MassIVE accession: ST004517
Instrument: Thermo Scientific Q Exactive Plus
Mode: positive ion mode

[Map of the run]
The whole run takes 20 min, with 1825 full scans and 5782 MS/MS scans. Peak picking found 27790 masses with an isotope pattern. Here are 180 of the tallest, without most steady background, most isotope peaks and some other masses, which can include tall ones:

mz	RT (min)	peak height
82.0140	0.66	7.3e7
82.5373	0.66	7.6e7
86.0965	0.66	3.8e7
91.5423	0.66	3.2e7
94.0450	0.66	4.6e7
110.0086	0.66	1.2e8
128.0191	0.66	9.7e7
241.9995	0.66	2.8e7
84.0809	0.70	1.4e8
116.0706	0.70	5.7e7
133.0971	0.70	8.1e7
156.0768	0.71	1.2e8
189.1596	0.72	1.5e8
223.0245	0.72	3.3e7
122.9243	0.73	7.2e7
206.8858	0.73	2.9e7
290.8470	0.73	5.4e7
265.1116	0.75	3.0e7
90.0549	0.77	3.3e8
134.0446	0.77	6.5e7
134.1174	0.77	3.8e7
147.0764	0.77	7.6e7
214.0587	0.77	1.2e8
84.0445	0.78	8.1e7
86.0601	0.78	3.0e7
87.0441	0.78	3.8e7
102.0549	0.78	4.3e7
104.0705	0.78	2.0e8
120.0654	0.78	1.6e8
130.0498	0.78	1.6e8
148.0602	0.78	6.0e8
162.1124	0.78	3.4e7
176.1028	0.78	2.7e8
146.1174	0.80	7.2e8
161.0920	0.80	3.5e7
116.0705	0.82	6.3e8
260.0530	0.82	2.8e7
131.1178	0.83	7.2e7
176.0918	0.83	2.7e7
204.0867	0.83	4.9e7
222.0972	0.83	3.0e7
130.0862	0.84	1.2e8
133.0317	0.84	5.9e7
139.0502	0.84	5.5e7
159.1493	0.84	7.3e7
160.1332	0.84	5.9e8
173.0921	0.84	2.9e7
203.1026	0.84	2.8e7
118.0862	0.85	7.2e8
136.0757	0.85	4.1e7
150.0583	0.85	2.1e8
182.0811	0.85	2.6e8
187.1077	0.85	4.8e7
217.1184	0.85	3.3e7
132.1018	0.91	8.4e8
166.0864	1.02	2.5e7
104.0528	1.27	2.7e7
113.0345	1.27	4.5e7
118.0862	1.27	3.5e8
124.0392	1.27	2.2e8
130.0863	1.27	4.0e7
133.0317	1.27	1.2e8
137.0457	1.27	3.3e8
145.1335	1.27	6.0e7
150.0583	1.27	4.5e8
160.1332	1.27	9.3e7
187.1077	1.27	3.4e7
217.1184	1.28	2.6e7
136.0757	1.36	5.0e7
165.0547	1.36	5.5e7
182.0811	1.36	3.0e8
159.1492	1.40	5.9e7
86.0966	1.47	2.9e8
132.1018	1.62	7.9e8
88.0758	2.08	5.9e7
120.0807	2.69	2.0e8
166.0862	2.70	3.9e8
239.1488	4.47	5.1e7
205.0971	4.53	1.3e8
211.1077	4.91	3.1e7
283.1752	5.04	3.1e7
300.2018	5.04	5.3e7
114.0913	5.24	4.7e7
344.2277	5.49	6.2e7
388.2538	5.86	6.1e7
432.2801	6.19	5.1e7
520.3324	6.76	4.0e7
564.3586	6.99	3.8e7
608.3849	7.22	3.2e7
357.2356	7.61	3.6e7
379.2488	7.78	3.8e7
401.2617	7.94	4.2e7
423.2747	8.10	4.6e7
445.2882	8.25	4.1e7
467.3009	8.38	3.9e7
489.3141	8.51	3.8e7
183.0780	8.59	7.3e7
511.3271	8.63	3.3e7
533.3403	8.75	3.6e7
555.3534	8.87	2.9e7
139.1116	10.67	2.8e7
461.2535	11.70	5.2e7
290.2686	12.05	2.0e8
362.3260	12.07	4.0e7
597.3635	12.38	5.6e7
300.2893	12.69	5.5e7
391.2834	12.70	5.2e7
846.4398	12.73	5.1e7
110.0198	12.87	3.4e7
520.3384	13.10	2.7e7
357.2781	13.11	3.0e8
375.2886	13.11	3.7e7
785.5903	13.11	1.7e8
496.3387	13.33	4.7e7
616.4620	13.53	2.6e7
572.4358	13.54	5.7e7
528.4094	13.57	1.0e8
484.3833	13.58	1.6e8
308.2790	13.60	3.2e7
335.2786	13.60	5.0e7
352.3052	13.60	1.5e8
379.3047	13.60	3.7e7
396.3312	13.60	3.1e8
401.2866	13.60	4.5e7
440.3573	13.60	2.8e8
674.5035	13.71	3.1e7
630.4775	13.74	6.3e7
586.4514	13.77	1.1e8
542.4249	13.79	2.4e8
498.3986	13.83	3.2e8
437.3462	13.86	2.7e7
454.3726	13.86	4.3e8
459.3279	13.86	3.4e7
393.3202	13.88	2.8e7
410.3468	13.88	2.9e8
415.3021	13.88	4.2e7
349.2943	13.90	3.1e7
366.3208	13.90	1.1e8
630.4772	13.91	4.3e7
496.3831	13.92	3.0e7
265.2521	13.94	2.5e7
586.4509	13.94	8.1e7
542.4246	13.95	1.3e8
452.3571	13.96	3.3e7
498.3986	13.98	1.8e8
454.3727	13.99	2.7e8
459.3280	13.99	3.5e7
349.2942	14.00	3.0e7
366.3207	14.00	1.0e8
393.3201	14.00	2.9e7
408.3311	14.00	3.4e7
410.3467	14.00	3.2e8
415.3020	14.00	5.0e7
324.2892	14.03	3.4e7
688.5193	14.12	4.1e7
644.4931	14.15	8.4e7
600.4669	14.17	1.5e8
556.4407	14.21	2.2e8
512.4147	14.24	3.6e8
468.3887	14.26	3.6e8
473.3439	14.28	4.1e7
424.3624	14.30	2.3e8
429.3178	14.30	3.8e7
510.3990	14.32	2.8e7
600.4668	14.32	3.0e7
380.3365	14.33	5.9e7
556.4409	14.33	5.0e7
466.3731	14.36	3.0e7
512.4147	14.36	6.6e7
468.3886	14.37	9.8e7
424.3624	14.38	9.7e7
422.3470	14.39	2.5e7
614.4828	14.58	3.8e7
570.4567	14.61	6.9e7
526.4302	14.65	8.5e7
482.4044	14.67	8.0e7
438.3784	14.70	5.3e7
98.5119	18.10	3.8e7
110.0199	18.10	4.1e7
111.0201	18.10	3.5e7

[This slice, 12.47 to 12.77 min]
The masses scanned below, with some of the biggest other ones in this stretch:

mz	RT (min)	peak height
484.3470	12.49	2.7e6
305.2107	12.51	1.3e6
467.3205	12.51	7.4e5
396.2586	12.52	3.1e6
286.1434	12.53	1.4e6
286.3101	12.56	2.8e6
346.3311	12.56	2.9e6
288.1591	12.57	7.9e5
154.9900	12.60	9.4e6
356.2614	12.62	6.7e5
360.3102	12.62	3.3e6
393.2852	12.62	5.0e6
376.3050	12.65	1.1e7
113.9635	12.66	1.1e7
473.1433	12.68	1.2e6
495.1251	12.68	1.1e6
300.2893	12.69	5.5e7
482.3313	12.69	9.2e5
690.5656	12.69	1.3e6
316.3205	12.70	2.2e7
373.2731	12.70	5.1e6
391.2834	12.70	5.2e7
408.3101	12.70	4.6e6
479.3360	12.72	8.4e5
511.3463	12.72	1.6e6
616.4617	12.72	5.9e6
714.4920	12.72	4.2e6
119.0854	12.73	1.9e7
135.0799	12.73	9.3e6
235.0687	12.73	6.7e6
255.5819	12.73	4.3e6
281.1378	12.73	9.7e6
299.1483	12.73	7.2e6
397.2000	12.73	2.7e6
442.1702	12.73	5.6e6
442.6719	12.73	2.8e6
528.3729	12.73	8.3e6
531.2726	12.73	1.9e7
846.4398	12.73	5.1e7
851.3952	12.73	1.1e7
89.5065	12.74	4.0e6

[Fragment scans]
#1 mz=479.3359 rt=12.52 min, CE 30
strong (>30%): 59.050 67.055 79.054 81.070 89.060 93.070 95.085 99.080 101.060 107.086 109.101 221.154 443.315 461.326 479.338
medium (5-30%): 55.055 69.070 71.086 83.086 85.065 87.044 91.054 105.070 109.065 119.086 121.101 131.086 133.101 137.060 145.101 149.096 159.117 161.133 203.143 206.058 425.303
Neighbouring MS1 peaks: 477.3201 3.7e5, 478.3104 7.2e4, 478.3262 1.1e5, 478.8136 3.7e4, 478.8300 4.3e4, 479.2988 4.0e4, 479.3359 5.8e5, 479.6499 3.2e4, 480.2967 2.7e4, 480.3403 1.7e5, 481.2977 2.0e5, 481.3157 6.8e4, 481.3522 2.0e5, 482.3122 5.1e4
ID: Composition C28H47O6+; not identified further.
Peaks: 55.055 C4H7+ | 59.050 C3H7O+ | 67.055 C5H7+ | 69.070 C5H9+ | 71.086 C5H11+ | 79.054 C6H7+ | 81.070 C6H9+ | 83.086 C6H11+ | 85.065 C5H9O+ | 87.044 C4H7O2+ | 91.054 C7H7+ | 93.070 C7H9+ | 95.085 C7H11+ | 99.080 C6H11O+ | 101.060 C5H9O2+ | 105.070 C8H9+ | 107.086 C8H11+ | 109.065 C7H9O+ | 109.101 C8H13+ | 119.086 C9H11+ | 121.101 C9H13+ | 131.086 C10H11+ | 137.060 C8H9O2+ | 145.101 C11H13+ | 149.096 C10H13O+ | 159.117 C12H15+ | 161.133 C12H17+ | 203.143 C14H19O+ | 206.058 C11H10O4+• | 221.154 C14H21O2+ | 425.303 C28H41O3+ loss of 3 H2O | 443.315 C28H43O4+ loss of 2 H2O | 461.326 C28H45O5+ loss of H2O | 479.338 C28H47O6+ (precursor)

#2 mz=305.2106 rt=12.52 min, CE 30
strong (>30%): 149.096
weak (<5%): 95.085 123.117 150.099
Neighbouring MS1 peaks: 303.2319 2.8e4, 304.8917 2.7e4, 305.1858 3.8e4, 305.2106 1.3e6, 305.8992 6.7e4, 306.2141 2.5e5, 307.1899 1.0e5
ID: C19H29O3+; most likely C19H28O3 as [M+H]+. No structure assigned.
Peaks: 95.085 C7H11+ | 149.096 C10H13O+

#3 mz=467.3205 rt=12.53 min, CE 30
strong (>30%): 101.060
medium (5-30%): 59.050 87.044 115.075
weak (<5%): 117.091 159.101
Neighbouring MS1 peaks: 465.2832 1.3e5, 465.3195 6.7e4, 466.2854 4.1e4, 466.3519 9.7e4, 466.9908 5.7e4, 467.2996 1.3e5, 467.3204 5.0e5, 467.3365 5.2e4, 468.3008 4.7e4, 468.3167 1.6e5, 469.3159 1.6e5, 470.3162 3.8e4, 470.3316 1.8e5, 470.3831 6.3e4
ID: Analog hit: PPG (7) | CC(O)COC(C)COC(C)COC(C)COC(C)COC(C)COC(C)CO | [M+H]+ | delta +42.0106 | +C2H2O. Formula C23H46O9, [M+H]+. Treat the relationship as a lead only.
Peaks: 59.050 C3H7O+ | 101.060 C5H9O2+ | 115.075 C6H11O2+ | 117.091 C6H13O2+ | 159.101 C8H15O3+

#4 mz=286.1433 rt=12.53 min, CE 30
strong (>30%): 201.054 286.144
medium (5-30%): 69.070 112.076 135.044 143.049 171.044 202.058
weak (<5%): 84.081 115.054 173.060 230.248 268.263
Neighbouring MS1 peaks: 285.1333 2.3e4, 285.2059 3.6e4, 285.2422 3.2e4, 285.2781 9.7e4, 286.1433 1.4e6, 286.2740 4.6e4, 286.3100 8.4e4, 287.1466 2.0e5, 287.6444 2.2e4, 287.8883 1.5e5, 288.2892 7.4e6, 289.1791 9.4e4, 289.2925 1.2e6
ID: [M+H]+, C17H19NO3, O=C(C=CC=Cc1ccc2c(c1)OCO2)N1CCCCC1, Piperine [level 2]. Compound class: Alkaloids and derivatives.
Peaks: 69.070 C5H9+ | 84.081 C5H10N+ tetrahydropyridinium (piperidine type) | 112.076 C6H10NO+ (*C(=O)N1CCCCC1) | 115.054 C9H7+ | 135.044 C8H7O2+ | 143.049 C10H7O+ | 171.044 C11H7O2+ | 173.060 C11H9O2+ (*C=CC=Cc1ccc2c(c1)OCO2) | 201.054 C12H9O3+ (*C(=O)C=CC=Cc1ccc2c(c1)OCO2) | 286.144 C17H20NO3+ (precursor)

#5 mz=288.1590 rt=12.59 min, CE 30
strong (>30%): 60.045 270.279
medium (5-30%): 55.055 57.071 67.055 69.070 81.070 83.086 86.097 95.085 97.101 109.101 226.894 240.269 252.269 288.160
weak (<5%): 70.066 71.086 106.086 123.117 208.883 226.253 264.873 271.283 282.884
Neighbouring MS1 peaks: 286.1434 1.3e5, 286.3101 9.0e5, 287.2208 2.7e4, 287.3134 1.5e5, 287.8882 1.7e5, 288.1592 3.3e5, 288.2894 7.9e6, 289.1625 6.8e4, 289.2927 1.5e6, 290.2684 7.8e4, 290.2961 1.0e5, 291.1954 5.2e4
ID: Ion formula probably C17H22NO3+. The spectrum may be mixed.
Peaks: 55.055 C4H7+ | 57.071 C4H9+ | 60.045 C2H6NO+ | 67.055 C5H7+ | 69.070 C5H9+ | 81.070 C6H9+ | 83.086 C6H11+ | 86.097 C5H12N+ | 95.085 C7H11+ | 97.101 C7H13+ | 109.101 C8H13+ | 288.160 C17H22NO3+ (precursor)

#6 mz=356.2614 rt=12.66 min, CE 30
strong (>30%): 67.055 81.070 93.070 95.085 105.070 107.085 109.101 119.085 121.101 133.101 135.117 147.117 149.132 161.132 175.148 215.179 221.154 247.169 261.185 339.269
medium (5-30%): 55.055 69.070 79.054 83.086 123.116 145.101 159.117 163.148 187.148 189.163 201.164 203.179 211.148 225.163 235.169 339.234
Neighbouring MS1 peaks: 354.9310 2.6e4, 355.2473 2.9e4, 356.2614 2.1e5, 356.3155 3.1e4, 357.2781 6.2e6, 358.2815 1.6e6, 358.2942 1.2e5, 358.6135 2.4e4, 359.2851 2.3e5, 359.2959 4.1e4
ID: Formula C20H37NO2S ([M+H]+), rings plus double bonds: 3. No structure assigned.
Peaks: 55.055 C4H7+ | 67.055 C5H7+ | 69.070 C5H9+ | 79.054 C6H7+ | 81.070 C6H9+ | 83.086 C6H11+ | 93.070 C7H9+ | 95.085 C7H11+ | 105.070 C8H9+ | 107.085 C8H11+ | 109.101 C8H13+ | 119.085 C9H11+ | 121.101 C9H13+ | 123.116 C9H15+ | 135.117 C10H15+ | 145.101 C11H13+ | 147.117 C11H15+ | 149.132 C11H17+ | 159.117 C12H15+ | 161.132 C12H17+ | 163.148 C12H19+ | 175.148 C13H19+ | 187.148 C14H19+ | 189.163 C14H21+ | 203.179 C15H23+ | 221.154 C14H21O2+ | 235.169 C15H23O2+ | 339.234 C20H35O2S+ loss of NH3

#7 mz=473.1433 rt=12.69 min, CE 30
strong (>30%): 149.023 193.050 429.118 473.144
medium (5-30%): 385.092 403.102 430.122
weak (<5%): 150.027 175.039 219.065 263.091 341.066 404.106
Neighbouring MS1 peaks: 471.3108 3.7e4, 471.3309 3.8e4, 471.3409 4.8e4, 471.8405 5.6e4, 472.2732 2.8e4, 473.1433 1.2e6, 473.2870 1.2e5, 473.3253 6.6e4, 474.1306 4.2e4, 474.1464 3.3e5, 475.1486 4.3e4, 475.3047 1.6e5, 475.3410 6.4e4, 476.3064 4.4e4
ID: C24H25O10+; most likely C24H24O10 as [M+H]+. No structure assigned.
Possible structures for C24H24O10 [M+H]+ (probability): 44% O=C1OCCOCCOC(=O)c2ccc(cc2)C(=O)OCCOCCOC(=O)c2ccc1cc2 | 10% O=C1OCCOCCOC(=O)c2cccc(c2)C(=O)OCCOCCOC(=O)c2cccc1c2 | 5% O=C1OCCOCCOC(=O)c2ccccc2C(=O)OCCOCCOC(=O)c2ccccc21 | 41% not listed
Peaks: 149.023 C8H5O3+ | 175.039 C10H7O3+ | 193.050 C10H9O4+ | 341.066 C18H13O7+ | 385.092 C20H17O8+ loss of C4H8O2 | 403.102 C20H19O9+ loss of C4H6O | 429.118 C22H21O9+ loss of C2H4O | 473.144 C24H25O10+ (precursor)

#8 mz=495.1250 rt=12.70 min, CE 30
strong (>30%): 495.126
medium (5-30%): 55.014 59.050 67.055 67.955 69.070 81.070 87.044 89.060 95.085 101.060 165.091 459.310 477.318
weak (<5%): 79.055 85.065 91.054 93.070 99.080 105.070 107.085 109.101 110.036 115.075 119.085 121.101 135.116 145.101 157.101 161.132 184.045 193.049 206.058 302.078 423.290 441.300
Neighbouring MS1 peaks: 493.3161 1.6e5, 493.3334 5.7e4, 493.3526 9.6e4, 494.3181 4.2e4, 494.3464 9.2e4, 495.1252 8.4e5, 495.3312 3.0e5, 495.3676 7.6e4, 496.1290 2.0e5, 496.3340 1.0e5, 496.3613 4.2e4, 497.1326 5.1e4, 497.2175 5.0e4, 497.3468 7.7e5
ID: Elutes with scan 7, and the two masses fit one molecule, C24H24O10, as [M+H]+ there and [M+Na]+ here. The ion is then C24H24NaO10+.
Peaks: 59.050 C3H7O+ | 67.055 C5H7+ | 69.070 C5H9+ | 79.055 C6H7+ | 81.070 C6H9+ | 85.065 C5H9O+ | 87.044 C4H7O2+ | 89.060 C4H9O2+ | 91.054 C7H7+ | 93.070 C7H9+ | 95.085 C7H11+ | 99.080 C6H11O+ | 101.060 C5H9O2+ | 105.070 C8H9+ | 107.085 C8H11+ | 109.101 C8H13+ | 110.036 C6H6O2+• | 115.075 C6H11O2+ | 119.085 C9H11+ | 121.101 C9H13+ | 135.116 C10H15+ | 145.101 C11H13+ | 157.101 C12H13+ | 161.132 C12H17+ | 165.091 C10H13O2+ | 193.049 C10H9O4+ | 206.058 C11H10O4+• | 302.078 C16H14O6+• | 495.126 C24H24NaO10+ (precursor)

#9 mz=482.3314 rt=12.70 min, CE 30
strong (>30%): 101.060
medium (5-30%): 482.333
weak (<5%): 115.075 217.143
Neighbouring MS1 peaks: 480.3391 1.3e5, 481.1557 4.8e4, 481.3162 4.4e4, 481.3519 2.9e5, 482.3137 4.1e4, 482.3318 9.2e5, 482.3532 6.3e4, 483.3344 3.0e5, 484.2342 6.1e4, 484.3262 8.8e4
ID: Candidate ion formulas, none certain: C23H48NO9+ 0.66; C27H48NO4S+ 0.12. Top candidate: [M+NH4]+ of C23H44O9. If C23H48NO9+: assigned ions: 115.075 C6H11O2+, 101.060 C5H9O2+. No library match.

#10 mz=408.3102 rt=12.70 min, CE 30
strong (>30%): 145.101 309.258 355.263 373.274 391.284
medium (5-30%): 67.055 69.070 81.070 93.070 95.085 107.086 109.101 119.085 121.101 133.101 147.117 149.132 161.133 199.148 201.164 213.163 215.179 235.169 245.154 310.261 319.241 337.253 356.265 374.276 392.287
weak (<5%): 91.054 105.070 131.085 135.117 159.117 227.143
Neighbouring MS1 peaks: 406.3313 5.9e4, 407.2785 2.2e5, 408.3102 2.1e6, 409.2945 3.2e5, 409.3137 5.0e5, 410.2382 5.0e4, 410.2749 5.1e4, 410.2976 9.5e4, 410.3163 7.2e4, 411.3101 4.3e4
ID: Level 3: C24H38O4 | [M+NH4]+ | 12-Ketolithocholic acid or isomer | CC(CCC(=O)O)C1CCC2C3CCC4CC(O)CCC4(C)C3CC(=O)C12C. Compound class: Steroids and steroid derivatives.
Peaks: 67.055 C5H7+ | 69.070 C5H9+ | 81.070 C6H9+ | 91.054 C7H7+ | 93.070 C7H9+ | 95.085 C7H11+ | 105.070 C8H9+ | 107.086 C8H11+ | 109.101 C8H13+ | 119.085 C9H11+ | 121.101 C9H13+ | 131.085 C10H11+ | 135.117 C10H15+ | 145.101 C11H13+ | 147.117 C11H15+ | 149.132 C11H17+ | 159.117 C12H15+ | 161.133 C12H17+ | 199.148 C15H19+ | 201.164 C15H21+ | 213.163 C16H21+ | 215.179 C16H23+ | 309.258 C23H33+ | 337.253 C24H33O+ | 355.263 C24H35O2+ loss of 2 H2O + NH3 | 373.274 C24H37O3+ loss of H2O + NH3 | 391.284 C24H39O4+ loss of NH3

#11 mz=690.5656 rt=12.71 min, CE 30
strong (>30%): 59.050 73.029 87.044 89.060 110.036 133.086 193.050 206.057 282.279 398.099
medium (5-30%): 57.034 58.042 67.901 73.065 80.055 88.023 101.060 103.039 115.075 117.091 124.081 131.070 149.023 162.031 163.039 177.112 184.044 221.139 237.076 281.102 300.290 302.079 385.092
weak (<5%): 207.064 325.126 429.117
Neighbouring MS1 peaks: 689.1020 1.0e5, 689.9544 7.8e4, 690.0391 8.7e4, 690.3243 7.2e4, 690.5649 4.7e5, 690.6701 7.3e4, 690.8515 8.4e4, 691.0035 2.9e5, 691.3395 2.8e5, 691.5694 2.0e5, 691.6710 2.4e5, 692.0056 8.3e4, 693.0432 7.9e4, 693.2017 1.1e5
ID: Fragments with one fitting formula: 131.070 C6H11O3+, 117.091 C6H13O2+, 115.075 C6H11O2+, 103.039 C4H7O3+, 101.060 C5H9O2+, 89.060 C4H9O2+, 87.044 C4H7O2+, 73.065 C4H9O+, 73.029 C3H5O2+, 59.050 C3H7O+, 57.034 C3H5O+. Often a marker: 89.060 (polyethylene glycol unit); isomers are possible. Formula: undetermined. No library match. The spectrum may be mixed.

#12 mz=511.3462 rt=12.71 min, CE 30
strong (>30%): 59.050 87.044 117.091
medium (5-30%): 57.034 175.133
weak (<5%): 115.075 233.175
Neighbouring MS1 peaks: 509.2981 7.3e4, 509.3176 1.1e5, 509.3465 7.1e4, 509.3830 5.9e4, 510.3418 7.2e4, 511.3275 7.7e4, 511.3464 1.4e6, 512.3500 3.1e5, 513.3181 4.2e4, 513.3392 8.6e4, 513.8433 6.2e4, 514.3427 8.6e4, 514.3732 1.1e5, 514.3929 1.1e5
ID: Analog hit: PPG (9) | CC(O)COC(C)COC(C)COC(C)COC(C)COC(C)COC(C)COC(C)COC(C)CO | [M+H]+ | delta -30.0470 | -C2H6. Likely C25H50O10, observed as [M+H]+. Treat the relationship as a lead only.
Peaks: 57.034 C3H5O+ | 59.050 C3H7O+ | 87.044 C4H7O2+ | 115.075 C6H11O2+ | 117.091 C6H13O2+ | 175.133 C9H19O3+ | 233.175 C12H25O4+

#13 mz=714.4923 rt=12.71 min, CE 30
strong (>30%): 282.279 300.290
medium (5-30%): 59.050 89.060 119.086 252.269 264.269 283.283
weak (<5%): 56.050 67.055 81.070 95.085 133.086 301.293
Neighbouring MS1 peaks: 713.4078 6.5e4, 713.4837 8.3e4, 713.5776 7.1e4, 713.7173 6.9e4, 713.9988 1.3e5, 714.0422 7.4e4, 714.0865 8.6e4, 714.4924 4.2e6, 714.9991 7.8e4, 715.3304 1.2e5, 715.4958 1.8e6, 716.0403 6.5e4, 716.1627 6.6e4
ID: Fragments with one fitting formula: 119.086 C9H11+, 89.060 C4H9O2+, 59.050 C3H7O+. Candidate ion formulas, none certain: C42H68NO8+ 0.39. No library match.

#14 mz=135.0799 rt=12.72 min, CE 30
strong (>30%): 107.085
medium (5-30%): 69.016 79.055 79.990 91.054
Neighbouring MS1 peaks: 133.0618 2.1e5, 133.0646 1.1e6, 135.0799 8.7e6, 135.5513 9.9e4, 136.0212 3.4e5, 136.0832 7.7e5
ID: C9H11O+; most likely C9H10O as [M+H]+. No structure assigned. Class: Benzene and substituted derivatives.
Possible structures for C9H10O [M+H]+ (probability): 15% 3,4-Dimethylbenzaldehyde, Cc1ccc(C=O)cc1C | 7% 2,4-Dimethylbenzaldehyde, Cc1ccc(C=O)c(C)c1 | 4% 3,5-Dimethylbenzaldehyde, Cc1cc(C)cc(C=O)c1 | 74% not listed
Peaks: 79.055 C6H7+ loss of C3H4O | 91.054 C7H7+ loss of C2H4O | 107.085 C8H11+ loss of CO

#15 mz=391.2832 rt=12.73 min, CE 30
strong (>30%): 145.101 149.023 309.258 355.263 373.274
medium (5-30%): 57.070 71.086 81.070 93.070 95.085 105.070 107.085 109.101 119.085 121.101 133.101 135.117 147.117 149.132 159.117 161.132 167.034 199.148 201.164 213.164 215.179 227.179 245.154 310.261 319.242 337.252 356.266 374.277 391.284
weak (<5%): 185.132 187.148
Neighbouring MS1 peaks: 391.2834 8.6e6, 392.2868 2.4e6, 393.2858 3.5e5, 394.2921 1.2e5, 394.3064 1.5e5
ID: Elutes with scan 10, and the two masses fit one molecule, C24H38O4, as [M+NH4]+ there and [M+H]+ here. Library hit: 12-Ketolithocholic acid; C24H38O4; [M+H]+; CC(CCC(=O)O)C1CCC2C3CCC4CC(O)CCC4(C)C3CC(=O)C12C. (Lipids and lipid-like molecules > Steroids and steroid derivatives).
Peaks: 81.070 C6H9+ | 93.070 C7H9+ | 95.085 C7H11+ | 105.070 C8H9+ | 107.085 C8H11+ | 109.101 C8H13+ | 119.085 C9H11+ | 121.101 C9H13+ | 135.117 C10H15+ | 145.101 C11H13+ | 147.117 C11H15+ | 149.132 C11H17+ | 159.117 C12H15+ | 161.132 C12H17+ | 185.132 C14H17+ | 187.148 C14H19+ | 199.148 C15H19+ | 201.164 C15H21+ | 213.164 C16H21+ | 215.179 C16H23+ | 227.179 C17H23+ | 245.154 C16H21O2+ | 309.258 C23H33+ | 319.242 C24H31+ | 337.252 C24H33O+ loss of 3 H2O | 355.263 C24H35O2+ loss of 2 H2O | 373.274 C24H37O3+ loss of H2O | 391.284 C24H39O4+ (precursor)

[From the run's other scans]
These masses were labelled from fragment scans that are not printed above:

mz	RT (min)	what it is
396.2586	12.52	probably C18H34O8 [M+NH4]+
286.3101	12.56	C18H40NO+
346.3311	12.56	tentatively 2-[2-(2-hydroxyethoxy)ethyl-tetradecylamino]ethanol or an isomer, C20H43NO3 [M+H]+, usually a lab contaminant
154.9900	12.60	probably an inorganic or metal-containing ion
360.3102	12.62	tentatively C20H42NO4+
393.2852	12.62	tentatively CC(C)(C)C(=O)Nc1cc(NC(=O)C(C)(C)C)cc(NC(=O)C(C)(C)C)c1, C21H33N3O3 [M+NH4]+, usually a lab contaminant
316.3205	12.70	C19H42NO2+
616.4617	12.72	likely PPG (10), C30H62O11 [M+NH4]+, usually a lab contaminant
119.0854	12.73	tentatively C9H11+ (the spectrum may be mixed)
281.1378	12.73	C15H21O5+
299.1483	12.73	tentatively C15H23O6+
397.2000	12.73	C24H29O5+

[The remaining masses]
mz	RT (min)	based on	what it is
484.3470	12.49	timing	probably [M+NH4]+ of the molecule that gives 467.3205 (C23H46O9)
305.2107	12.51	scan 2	probably C19H28O3 [M+H]+
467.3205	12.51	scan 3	probably C23H46O9 [M+H]+
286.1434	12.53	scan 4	putatively Piperine, C17H19NO3 [M+H]+
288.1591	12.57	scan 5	tentatively C17H22NO3+ (the spectrum may be mixed)
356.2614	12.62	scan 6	probably C20H37NO2S [M+H]+
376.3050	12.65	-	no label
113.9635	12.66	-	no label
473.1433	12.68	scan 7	probably C24H24O10 [M+H]+
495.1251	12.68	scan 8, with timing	probably [M+Na]+ of the molecule that gives 473.1433 (C24H24O10)
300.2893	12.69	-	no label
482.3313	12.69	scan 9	no label
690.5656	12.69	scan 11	no label
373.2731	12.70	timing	probably [M+H-H2O]+ of the molecule that gives 391.2834 (putatively 12-Ketolithocholic acid)
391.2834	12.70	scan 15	putatively 12-Ketolithocholic acid, C24H38O4 [M+H]+
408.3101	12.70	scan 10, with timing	probably [M+NH4]+ of the molecule that gives 391.2834 (putatively 12-Ketolithocholic acid)
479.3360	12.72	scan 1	C28H47O6+
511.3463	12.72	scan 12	probably C25H50O10 [M+H]+
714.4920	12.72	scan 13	no label
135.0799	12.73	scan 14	probably C9H10O [M+H]+
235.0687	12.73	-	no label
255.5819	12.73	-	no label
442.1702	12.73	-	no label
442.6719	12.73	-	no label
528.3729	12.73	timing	probably [M+NH4]+ of the molecule that gives 511.3463 (C25H50O10)
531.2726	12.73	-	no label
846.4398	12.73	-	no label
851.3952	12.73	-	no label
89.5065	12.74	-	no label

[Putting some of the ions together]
- At 12.51 min, 2 masses probably come from one molecule, C23H46O9: 467.3205 [M+H]+ and 484.3470 [M+NH4]+.
- At 12.68 min, 2 masses probably come from one molecule, C24H24O10: 473.1433 [M+H]+ and 495.1251 [M+Na]+.
- At 12.70 min, 3 masses probably come from one molecule, putatively 12-Ketolithocholic acid (C24H38O4): 391.2834 [M+H]+, 408.3101 [M+NH4]+ and 373.2731 [M+H-H2O]+.
- At 12.72 min, 2 masses probably come from one molecule, C25H50O10: 511.3463 [M+H]+ and 528.3729 [M+NH4]+.